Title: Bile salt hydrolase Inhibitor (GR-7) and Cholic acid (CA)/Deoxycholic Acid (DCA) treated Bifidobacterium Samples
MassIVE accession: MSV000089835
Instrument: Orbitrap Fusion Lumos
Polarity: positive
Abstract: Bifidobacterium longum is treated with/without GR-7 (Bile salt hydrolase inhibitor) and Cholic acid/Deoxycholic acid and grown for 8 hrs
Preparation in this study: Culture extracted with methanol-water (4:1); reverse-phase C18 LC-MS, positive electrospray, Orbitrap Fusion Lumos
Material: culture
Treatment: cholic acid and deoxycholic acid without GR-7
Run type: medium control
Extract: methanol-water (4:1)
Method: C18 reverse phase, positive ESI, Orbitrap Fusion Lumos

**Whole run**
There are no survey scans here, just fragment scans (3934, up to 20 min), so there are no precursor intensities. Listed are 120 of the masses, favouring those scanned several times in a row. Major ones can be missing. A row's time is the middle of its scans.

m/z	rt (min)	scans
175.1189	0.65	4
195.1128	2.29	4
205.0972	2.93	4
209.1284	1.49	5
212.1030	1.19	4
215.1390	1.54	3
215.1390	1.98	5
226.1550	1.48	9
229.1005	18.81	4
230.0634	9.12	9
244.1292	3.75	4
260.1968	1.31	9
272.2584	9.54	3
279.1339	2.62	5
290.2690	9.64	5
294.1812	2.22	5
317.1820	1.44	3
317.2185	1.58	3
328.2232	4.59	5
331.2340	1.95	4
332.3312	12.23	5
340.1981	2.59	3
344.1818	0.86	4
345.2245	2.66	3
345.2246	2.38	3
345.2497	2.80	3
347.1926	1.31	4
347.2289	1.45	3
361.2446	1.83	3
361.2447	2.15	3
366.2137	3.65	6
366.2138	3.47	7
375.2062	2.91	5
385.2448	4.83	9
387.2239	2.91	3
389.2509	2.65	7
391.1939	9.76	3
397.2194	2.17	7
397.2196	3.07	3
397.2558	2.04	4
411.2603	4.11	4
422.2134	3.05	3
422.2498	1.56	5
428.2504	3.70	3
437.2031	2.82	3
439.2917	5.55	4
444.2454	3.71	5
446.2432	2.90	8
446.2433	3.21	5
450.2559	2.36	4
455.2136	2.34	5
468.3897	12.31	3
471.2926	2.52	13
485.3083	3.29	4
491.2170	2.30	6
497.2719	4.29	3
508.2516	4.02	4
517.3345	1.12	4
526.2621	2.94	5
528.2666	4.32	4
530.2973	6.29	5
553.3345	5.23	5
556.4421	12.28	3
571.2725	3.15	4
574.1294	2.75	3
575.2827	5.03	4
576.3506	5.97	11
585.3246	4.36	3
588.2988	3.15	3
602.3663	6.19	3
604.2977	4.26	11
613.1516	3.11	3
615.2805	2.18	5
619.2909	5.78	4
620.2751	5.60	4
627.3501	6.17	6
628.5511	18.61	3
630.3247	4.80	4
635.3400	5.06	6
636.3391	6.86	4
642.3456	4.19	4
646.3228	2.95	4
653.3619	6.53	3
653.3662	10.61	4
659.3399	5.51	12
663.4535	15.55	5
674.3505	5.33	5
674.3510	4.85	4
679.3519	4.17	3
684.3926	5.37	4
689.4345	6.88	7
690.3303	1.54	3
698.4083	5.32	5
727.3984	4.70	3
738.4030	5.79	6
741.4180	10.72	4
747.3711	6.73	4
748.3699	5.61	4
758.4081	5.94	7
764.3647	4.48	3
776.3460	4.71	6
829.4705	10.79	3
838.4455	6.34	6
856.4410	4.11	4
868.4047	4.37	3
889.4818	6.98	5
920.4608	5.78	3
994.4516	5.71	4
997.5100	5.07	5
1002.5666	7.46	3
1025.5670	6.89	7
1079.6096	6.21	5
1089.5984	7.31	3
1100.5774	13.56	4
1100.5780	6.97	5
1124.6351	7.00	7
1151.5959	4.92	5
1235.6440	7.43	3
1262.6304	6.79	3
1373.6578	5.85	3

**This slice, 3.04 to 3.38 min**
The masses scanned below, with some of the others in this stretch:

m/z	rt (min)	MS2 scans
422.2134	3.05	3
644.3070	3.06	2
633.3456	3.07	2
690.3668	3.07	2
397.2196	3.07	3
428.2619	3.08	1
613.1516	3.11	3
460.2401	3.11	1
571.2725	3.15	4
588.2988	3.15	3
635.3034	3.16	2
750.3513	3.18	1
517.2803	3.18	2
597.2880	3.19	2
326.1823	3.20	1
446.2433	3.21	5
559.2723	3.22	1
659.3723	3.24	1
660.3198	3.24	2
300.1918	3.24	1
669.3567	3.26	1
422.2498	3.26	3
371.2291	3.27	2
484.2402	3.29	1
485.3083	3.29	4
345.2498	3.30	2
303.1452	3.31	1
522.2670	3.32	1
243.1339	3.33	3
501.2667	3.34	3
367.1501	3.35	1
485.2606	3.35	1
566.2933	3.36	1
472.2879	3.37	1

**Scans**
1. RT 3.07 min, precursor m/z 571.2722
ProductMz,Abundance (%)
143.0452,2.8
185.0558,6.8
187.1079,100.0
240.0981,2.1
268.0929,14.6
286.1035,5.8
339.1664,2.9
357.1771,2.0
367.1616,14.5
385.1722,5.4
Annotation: C24H39N6O10+; most likely C24H38N6O10 as [M+H]+. No structure assigned.
Peaks: 185.0558 C7H9N2O4+; 187.1079 C8H15N2O3+; 268.0929 C11H14N3O5+; 286.1035 C11H16N3O6+; 367.1616 C16H23N4O6+; 385.1722 C16H25N4O7+

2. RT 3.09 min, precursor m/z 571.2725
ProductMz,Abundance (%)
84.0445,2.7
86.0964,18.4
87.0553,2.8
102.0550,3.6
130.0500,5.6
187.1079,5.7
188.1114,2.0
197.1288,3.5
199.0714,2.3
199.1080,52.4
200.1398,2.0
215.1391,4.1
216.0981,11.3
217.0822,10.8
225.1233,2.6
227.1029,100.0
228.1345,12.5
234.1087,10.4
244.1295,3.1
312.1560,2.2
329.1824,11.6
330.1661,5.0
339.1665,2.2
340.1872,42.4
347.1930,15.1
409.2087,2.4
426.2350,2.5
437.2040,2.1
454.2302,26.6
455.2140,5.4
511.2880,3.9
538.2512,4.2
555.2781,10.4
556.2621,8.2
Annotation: C24H39N6O10+; most likely C24H38N6O10 as [M+H]+. No structure assigned. This scan alone may not settle the call.
Peaks: 86.0964 C5H12N+; 130.0500 C5H8NO3+; 187.1079 C8H15N2O3+; 199.1080 C9H15N2O3+; 215.1391 C10H19N2O3+; 216.0981 C8H14N3O4+; 228.1345 C10H18N3O3+; 234.1087 C8H16N3O5+; 329.1824 C14H25N4O5+; 330.1661 C14H24N3O6+; 340.1872 C16H26N3O5+; 347.1930 C14H27N4O6+; 454.2302 C20H32N5O7+; 455.2140 C20H31N4O8+

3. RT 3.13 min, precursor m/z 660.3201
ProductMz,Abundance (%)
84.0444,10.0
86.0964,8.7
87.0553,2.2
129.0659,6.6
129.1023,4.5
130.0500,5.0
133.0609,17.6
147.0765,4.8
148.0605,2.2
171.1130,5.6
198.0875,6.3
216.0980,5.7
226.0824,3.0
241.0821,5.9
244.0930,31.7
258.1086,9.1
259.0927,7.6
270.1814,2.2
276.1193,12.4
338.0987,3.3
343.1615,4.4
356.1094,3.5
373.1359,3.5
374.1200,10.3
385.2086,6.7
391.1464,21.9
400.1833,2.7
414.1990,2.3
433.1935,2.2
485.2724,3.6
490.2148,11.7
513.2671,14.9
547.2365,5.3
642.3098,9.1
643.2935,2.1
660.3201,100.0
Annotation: C27H46N7O12+; most likely C27H45N7O12 as [M+H]+. No structure assigned. Likely class: Polypeptides.
Peaks: 84.0444 C4H6NO+; 86.0964 C5H12N+; 87.0553 C3H7N2O+; 129.0659 C5H9N2O2+; 129.1023 C6H13N2O+; 130.0500 C5H8NO3+; 133.0609 C4H9N2O3+; 147.0765 C5H11N2O3+; 148.0605 C5H10NO4+; 171.1130 C8H15N2O2+; 198.0875 C8H12N3O3+; 216.0980 C8H14N3O4+; 226.0824 C9H12N3O4+; 241.0821 C10H13N2O5+; 270.1814 C13H24N3O3+; 343.1615 C14H23N4O6+; 373.1359 C14H21N4O8+; 374.1200 C14H20N3O9+; 385.2086 C17H29N4O6+; 391.1464 C14H23N4O9+; 400.1833 C16H26N5O7+; 414.1990 C17H28N5O7+; 433.1935 C17H29N4O9+; 485.2724 C21H37N6O7+; 490.2148 C19H32N5O10+; 513.2671 C22H37N6O8+; 547.2365 C21H35N6O11+; 642.3098 C27H44N7O11+ (loss of H2O); 643.2935 C27H43N6O12+ (loss of NH3); 660.3201 precursor

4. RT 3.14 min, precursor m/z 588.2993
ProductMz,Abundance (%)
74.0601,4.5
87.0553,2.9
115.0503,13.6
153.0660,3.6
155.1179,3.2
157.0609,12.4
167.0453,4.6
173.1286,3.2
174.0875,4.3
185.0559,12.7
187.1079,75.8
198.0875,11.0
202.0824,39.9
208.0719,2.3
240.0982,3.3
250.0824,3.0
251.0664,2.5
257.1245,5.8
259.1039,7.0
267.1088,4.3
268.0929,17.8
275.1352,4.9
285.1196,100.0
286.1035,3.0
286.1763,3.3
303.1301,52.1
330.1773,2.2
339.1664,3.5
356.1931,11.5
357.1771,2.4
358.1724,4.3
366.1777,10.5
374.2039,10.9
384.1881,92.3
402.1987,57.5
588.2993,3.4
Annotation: Elutes with scan 1, and together they fit one molecule, C24H38N6O10, as [M+H]+ there and [M+NH4]+ here. That would make the ion C24H42N7O10+.
Peaks: 74.0601 C3H8NO+; 115.0503 C4H7N2O2+; 157.0609 C6H9N2O3+; 167.0453 C7H7N2O3+; 174.0875 C6H12N3O3+; 185.0559 C7H9N2O4+; 187.1079 C8H15N2O3+; 198.0875 C8H12N3O3+; 202.0824 C7H12N3O4+; 257.1245 C10H17N4O4+; 259.1039 C9H15N4O5+; 267.1088 C11H15N4O4+; 268.0929 C11H14N3O5+; 275.1352 C10H19N4O5+; 285.1196 C11H17N4O5+; 303.1301 C11H19N4O6+; 356.1931 C15H26N5O5+; 358.1724 C14H24N5O6+; 366.1777 C16H24N5O5+; 374.2039 C15H28N5O6+; 384.1881 C16H26N5O6+; 402.1987 C16H28N5O7+; 588.2993 precursor

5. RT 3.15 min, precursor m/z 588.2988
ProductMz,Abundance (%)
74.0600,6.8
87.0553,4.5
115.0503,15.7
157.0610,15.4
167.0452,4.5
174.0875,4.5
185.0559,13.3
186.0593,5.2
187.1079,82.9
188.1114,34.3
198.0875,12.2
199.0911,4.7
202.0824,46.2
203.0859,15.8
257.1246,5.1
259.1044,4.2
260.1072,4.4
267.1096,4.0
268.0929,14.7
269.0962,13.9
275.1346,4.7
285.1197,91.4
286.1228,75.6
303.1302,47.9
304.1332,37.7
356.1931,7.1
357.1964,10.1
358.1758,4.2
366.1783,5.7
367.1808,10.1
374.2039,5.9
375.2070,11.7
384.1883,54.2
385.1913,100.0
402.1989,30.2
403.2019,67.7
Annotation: Comes out with scan 1, and together they fit one molecule, C24H38N6O10, as [M+H]+ there and [M+NH4]+ here. The ion is then C24H42N7O10+.
Peaks: 74.0600 C3H8NO+; 87.0553 C3H7N2O+; 115.0503 C4H7N2O2+; 157.0610 C6H9N2O3+; 167.0452 C7H7N2O3+; 174.0875 C6H12N3O3+; 185.0559 C7H9N2O4+; 187.1079 C8H15N2O3+; 198.0875 C8H12N3O3+; 202.0824 C7H12N3O4+; 257.1246 C10H17N4O4+; 259.1044 C9H15N4O5+; 260.1072 C18H14NO+; 268.0929 C11H14N3O5+; 275.1346 C10H19N4O5+; 285.1197 C11H17N4O5+; 286.1228 C20H16NO+; 303.1302 C11H19N4O6+; 304.1332 C20H18NO2+; 356.1931 C15H26N5O5+; 374.2039 C15H28N5O6+; 384.1883 C16H26N5O6+; 402.1989 C16H28N5O7+

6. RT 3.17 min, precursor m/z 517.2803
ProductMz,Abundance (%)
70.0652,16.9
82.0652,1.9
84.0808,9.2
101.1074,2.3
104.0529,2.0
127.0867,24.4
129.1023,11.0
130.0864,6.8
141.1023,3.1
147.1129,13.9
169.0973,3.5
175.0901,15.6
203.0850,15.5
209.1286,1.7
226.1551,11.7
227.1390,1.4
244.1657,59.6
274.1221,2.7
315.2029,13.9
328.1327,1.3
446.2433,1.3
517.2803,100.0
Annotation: C22H41N6O6S+; most likely C22H40N6O6S as [M+H]+. No structure assigned. Likely class: Polypeptides.
Peaks: 70.0652 C4H8N+; 84.0808 C5H10N+; 127.0867 C6H11N2O+; 129.1023 C6H13N2O+; 130.0864 C6H12NO2+; 141.1023 C7H13N2O+; 147.1129 C6H15N2O2+; 169.0973 C8H13N2O2+; 175.0901 C7H15N2OS+; 226.1551 C11H20N3O2+; 244.1657 C11H22N3O3+; 315.2029 C14H27N4O4+; 517.2803 precursor
Candidates for C22H40N6O6S [M+H]+, with the chance of each: 0.19 CSCCC(NC(=O)C(C)N)C(=O)NC(C)C(=O)N1CCCC1C(=O)NC(CCCCN)C(=O)O (in silico); 0.81 not listed

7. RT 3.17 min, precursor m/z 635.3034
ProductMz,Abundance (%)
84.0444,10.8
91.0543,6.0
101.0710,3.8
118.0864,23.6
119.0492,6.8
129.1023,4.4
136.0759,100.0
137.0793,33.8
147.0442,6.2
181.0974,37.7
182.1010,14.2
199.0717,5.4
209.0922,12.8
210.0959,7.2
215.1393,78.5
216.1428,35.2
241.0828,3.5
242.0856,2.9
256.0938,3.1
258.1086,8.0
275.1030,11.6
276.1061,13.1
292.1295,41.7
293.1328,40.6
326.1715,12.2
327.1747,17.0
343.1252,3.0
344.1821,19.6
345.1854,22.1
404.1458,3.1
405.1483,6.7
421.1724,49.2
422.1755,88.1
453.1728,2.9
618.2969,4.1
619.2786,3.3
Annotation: C29H43N6O10+; most likely C29H42N6O10 as [M+H]+. No structure assigned. Likely class: Carboxylic acids and derivatives.
Peaks: 84.0444 C4H6NO+; 91.0543 C7H7+; 118.0864 C5H12NO2+; 119.0492 C8H7O+; 129.1023 C6H13N2O+; 136.0759 C8H10NO+; 147.0442 C9H7O2+; 181.0974 C9H13N2O2+; 209.0922 C10H13N2O3+; 215.1393 C10H19N2O3+; 258.1086 C10H16N3O5+; 276.1061 C9H16N4O6+•; 292.1295 C14H18N3O4+; 293.1328 C23H17+; 326.1715 C15H24N3O5+; 344.1821 C15H26N3O6+; 345.1854 C24H25O2+; 421.1724 C19H25N4O7+
Candidates for C29H42N6O10 [M+H]+, with the chance of each: 0.21 CC(C)C(NC(=O)C1CCCN1C(=O)C(CCC(=O)O)NC(=O)C(CCC(N)=O)NC(=O)C(N)Cc1ccc(O)cc1)C(=O)O (in silico); 0.79 not listed

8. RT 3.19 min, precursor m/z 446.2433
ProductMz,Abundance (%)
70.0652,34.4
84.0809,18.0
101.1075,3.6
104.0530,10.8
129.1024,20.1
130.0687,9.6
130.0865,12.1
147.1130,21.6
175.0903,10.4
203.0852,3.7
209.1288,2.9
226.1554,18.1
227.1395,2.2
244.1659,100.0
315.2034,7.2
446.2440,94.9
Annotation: C19H36N5O5S+; most likely C19H35N5O5S as [M+H]+. No structure assigned. Likely class: Polypeptides.
Peaks: 70.0652 C4H8N+; 84.0809 C5H10N+; 104.0530 C4H10NS+; 129.1024 C6H13N2O+; 130.0687 C6H12NS+; 130.0865 C6H12NO2+; 147.1130 C6H15N2O2+; 175.0903 C7H15N2OS+; 226.1554 C11H20N3O2+; 244.1659 C11H22N3O3+; 315.2034 C14H27N4O4+; 446.2440 precursor
Candidates for C19H35N5O5S [M+H]+, with the chance of each: 0.23 CSCCC(N)C(=O)NC(C)C(=O)N1CCCC1C(=O)NC(CCCCN)C(=O)O (in silico); 0.77 not listed

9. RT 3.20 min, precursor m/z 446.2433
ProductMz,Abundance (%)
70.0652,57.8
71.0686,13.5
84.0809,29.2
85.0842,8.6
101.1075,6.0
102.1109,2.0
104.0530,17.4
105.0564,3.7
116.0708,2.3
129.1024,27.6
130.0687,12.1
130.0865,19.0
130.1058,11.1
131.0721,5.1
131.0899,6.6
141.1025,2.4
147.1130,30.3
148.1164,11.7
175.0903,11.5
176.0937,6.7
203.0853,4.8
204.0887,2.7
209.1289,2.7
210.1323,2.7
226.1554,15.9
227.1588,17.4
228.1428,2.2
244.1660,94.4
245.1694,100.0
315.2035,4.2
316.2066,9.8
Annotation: C19H36N5O5S+; most likely C19H35N5O5S as [M+H]+. No structure assigned. Likely class: Polypeptides.
Peaks: 70.0652 C4H8N+; 84.0809 C5H10N+; 101.1075 C5H13N2+; 104.0530 C4H10NS+; 129.1024 C6H13N2O+; 130.0687 C6H12NS+; 130.0865 C6H12NO2+; 147.1130 C6H15N2O2+; 175.0903 C7H15N2OS+; 176.0937 C8H10N5+; 226.1554 C11H20N3O2+; 244.1660 C11H22N3O3+
Candidates for C19H35N5O5S [M+H]+, with the chance of each: 0.23 CSCCC(N)C(=O)NC(C)C(=O)N1CCCC1C(=O)NC(CCCCN)C(=O)O (in silico); 0.77 not listed

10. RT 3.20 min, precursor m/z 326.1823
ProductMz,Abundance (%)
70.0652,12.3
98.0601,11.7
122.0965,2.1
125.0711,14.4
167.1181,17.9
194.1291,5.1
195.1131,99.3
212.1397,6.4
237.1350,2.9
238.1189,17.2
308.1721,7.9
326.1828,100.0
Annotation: C14H24N5O4+; most likely C14H23N5O4 as [M+H]+. No structure assigned. Likely class: Carboxylic acids and derivatives.
Peaks: 70.0652 C4H8N+; 98.0601 C5H8NO+; 125.0711 C6H9N2O+; 167.1181 C9H15N2O+; 194.1291 C10H16N3O+; 195.1131 C10H15N2O2+; 212.1397 C10H18N3O2+; 238.1189 C11H16N3O3+ (loss of C3H8N2O); 308.1721 C14H22N5O3+ (loss of H2O); 326.1828 precursor

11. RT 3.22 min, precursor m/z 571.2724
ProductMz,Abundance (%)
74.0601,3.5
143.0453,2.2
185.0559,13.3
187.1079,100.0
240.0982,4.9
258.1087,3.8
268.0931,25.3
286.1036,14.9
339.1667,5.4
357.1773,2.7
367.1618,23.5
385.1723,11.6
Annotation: C24H39N6O10+; most likely C24H38N6O10 as [M+H]+. No structure assigned.
Peaks: 185.0559 C7H9N2O4+; 187.1079 C8H15N2O3+; 240.0982 C10H14N3O4+; 268.0931 C11H14N3O5+; 286.1036 C11H16N3O6+; 339.1667 C15H23N4O5+; 367.1618 C16H23N4O6+; 385.1723 C16H25N4O7+

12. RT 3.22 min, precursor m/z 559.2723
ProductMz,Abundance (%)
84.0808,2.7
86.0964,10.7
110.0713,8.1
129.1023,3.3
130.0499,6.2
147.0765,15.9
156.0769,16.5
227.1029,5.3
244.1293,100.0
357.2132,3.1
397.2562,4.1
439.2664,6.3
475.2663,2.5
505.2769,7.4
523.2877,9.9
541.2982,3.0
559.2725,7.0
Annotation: C23H39N6O10+; most likely C23H38N6O10 as [M+H]+. No structure assigned. Likely class: Polypeptides.
Peaks: 86.0964 C5H12N+; 110.0713 C5H8N3+; 130.0499 C5H8NO3+; 147.0765 C5H11N2O3+; 156.0769 C6H10N3O2+; 244.1293 C10H18N3O4+; 397.2562 C18H33N6O4+; 439.2664 C20H35N6O5+; 559.2725 precursor

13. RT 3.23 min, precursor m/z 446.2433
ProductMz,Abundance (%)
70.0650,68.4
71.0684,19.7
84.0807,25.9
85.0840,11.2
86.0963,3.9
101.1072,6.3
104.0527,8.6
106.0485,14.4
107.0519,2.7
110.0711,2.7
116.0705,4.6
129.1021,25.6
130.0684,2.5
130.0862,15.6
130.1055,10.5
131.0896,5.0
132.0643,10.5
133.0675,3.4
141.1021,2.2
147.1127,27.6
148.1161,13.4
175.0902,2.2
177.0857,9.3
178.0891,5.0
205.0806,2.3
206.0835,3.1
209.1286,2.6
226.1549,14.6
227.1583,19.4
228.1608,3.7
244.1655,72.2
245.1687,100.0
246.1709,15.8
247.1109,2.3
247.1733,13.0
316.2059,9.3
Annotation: C19H36N5O5S+; most likely C19H35N5O5S as [M+H]+. No structure assigned. Likely class: Polypeptides.
Peaks: 70.0650 C4H8N+; 84.0807 C5H10N+; 101.1072 C5H13N2+; 104.0527 C4H10NS+; 116.0705 C5H10NO2+; 129.1021 C6H13N2O+; 130.0862 C6H12NO2+; 147.1127 C6H15N2O2+; 178.0891 C7H16NO2S+; 226.1549 C11H20N3O2+; 227.1583 C12H23N2S+; 244.1655 C11H22N3O3+; 245.1687 C12H25N2OS+; 316.2059 C15H30N3O2S+
Candidates for C19H35N5O5S [M+H]+, with the chance of each: 0.11 CSCCC(N)C(=O)NC(C)C(=O)N1CCCC1C(=O)NC(CCCCN)C(=O)O (in silico); 0.89 not listed

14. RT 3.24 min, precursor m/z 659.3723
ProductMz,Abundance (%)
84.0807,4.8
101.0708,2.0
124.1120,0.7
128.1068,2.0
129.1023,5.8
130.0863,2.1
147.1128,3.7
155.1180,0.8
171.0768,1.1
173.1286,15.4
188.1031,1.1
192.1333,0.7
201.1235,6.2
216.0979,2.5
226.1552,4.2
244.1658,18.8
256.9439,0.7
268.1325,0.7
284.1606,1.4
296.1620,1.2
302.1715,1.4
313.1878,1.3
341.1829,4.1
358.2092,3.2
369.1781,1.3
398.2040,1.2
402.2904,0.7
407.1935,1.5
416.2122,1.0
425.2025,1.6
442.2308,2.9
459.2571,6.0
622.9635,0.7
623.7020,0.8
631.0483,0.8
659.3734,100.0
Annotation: Low-mass fragments fit 173.1286 C8H17N2O2+, 171.0768 C7H11N2O3+, 147.1128 C6H15N2O2+, 130.0863 C6H12NO2+, 129.1023 C6H13N2O+, 128.1068 C7H14NO+, 101.0708 C4H9N2O+, 84.0807 C5H10N+.

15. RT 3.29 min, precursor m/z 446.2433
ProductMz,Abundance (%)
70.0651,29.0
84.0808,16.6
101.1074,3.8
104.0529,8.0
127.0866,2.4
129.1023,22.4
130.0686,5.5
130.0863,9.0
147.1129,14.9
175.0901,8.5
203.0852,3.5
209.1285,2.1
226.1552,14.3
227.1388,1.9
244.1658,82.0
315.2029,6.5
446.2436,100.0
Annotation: C19H36N5O5S+; most likely C19H35N5O5S as [M+H]+. No structure assigned.
Peaks: 70.0651 C4H8N+; 84.0808 C5H10N+; 101.1074 C5H13N2+; 104.0529 C4H10NS+; 129.1023 C6H13N2O+; 130.0686 C6H12NS+; 130.0863 C6H12NO2+; 147.1129 C6H15N2O2+; 175.0901 C7H15N2OS+; 226.1552 C11H20N3O2+; 244.1658 C11H22N3O3+; 315.2029 C14H27N4O4+; 446.2436 precursor
Candidates for C19H35N5O5S [M+H]+, with the chance of each: 0.23 CSCCC(N)C(=O)NC(C)C(=O)N1CCCC1C(=O)NC(CCCCN)C(=O)O (in silico); 0.77 not listed

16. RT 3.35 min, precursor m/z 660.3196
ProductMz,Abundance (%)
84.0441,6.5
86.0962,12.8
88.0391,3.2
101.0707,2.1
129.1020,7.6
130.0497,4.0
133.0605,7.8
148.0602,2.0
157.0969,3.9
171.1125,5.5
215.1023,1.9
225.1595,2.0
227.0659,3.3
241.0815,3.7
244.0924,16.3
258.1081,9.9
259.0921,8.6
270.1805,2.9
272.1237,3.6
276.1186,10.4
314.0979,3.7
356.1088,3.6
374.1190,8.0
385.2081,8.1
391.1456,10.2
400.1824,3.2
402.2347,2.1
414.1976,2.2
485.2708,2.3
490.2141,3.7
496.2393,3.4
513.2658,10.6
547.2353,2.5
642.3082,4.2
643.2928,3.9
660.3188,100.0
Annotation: C27H46N7O12+; most likely C27H45N7O12 as [M+H]+. No structure assigned. Likely class: Polypeptides.
Peaks: 84.0441 C4H6NO+; 86.0962 C5H12N+; 88.0391 C3H6NO2+; 101.0707 C4H9N2O+; 129.1020 C6H13N2O+; 130.0497 C5H8NO3+; 133.0605 C4H9N2O3+; 148.0602 C5H10NO4+; 157.0969 C7H13N2O2+; 171.1125 C8H15N2O2+; 215.1023 C9H15N2O4+; 225.1595 C12H21N2O2+; 227.0659 C9H11N2O5+; 241.0815 C10H13N2O5+; 244.0924 C9H14N3O5+; 258.1081 C10H16N3O5+; 259.0921 C10H15N2O6+; 270.1805 C13H24N3O3+; 272.1237 C11H18N3O5+; 276.1186 C10H18N3O6+; 314.0979 C12H16N3O7+; 356.1088 C14H18N3O8+; 374.1190 C14H20N3O9+; 385.2081 C17H29N4O6+; 391.1456 C14H23N4O9+; 400.1824 C16H26N5O7+; 402.2347 C17H32N5O6+; 490.2141 C19H32N5O10+; 547.2353 C21H35N6O11+; 642.3082 C27H44N7O11+ (loss of H2O); 643.2928 C27H43N6O12+ (loss of NH3); 660.3188 precursor

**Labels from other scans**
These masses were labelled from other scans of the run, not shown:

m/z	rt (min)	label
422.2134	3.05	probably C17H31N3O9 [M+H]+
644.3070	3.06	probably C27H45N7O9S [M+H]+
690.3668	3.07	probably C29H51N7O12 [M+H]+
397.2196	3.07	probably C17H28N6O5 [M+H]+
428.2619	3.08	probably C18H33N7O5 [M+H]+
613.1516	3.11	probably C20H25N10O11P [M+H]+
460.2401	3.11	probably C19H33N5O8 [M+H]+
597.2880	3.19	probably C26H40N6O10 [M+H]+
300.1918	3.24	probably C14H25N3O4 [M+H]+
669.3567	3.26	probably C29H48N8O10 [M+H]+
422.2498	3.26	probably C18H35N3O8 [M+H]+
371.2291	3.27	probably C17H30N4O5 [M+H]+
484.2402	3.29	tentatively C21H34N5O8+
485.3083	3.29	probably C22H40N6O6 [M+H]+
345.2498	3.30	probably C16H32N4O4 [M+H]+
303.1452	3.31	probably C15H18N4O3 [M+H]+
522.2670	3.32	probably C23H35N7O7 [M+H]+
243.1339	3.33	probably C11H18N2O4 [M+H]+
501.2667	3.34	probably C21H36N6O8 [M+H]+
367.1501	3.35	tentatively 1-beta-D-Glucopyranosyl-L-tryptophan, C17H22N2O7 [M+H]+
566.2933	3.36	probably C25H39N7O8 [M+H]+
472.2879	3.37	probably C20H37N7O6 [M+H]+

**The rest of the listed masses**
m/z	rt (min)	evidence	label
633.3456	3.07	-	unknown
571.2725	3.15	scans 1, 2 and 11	probably C24H38N6O10 [M+H]+
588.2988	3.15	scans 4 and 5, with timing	probably [M+NH4]+ of the molecule that gives 571.2725 (C24H38N6O10)
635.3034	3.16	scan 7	probably C29H42N6O10 [M+H]+
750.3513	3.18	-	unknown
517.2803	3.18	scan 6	probably C22H40N6O6S [M+H]+
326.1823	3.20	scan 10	probably C14H23N5O4 [M+H]+
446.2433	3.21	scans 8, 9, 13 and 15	probably C19H35N5O5S [M+H]+
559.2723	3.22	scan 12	probably C23H38N6O10 [M+H]+
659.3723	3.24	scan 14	unknown
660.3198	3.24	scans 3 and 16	probably C27H45N7O12 [M+H]+
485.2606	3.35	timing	probably [2M+H]+ of the molecule that gives 243.1339 (C11H18N2O4)

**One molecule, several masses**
- At 3.15 min, 2 masses probably come from one molecule, C24H38N6O10: 571.2725 [M+H]+ and 588.2988 [M+NH4]+.
- At 3.33 min, 2 masses probably come from one molecule, C11H18N2O4: 243.1339 [M+H]+ and 485.2606 [2M+H]+.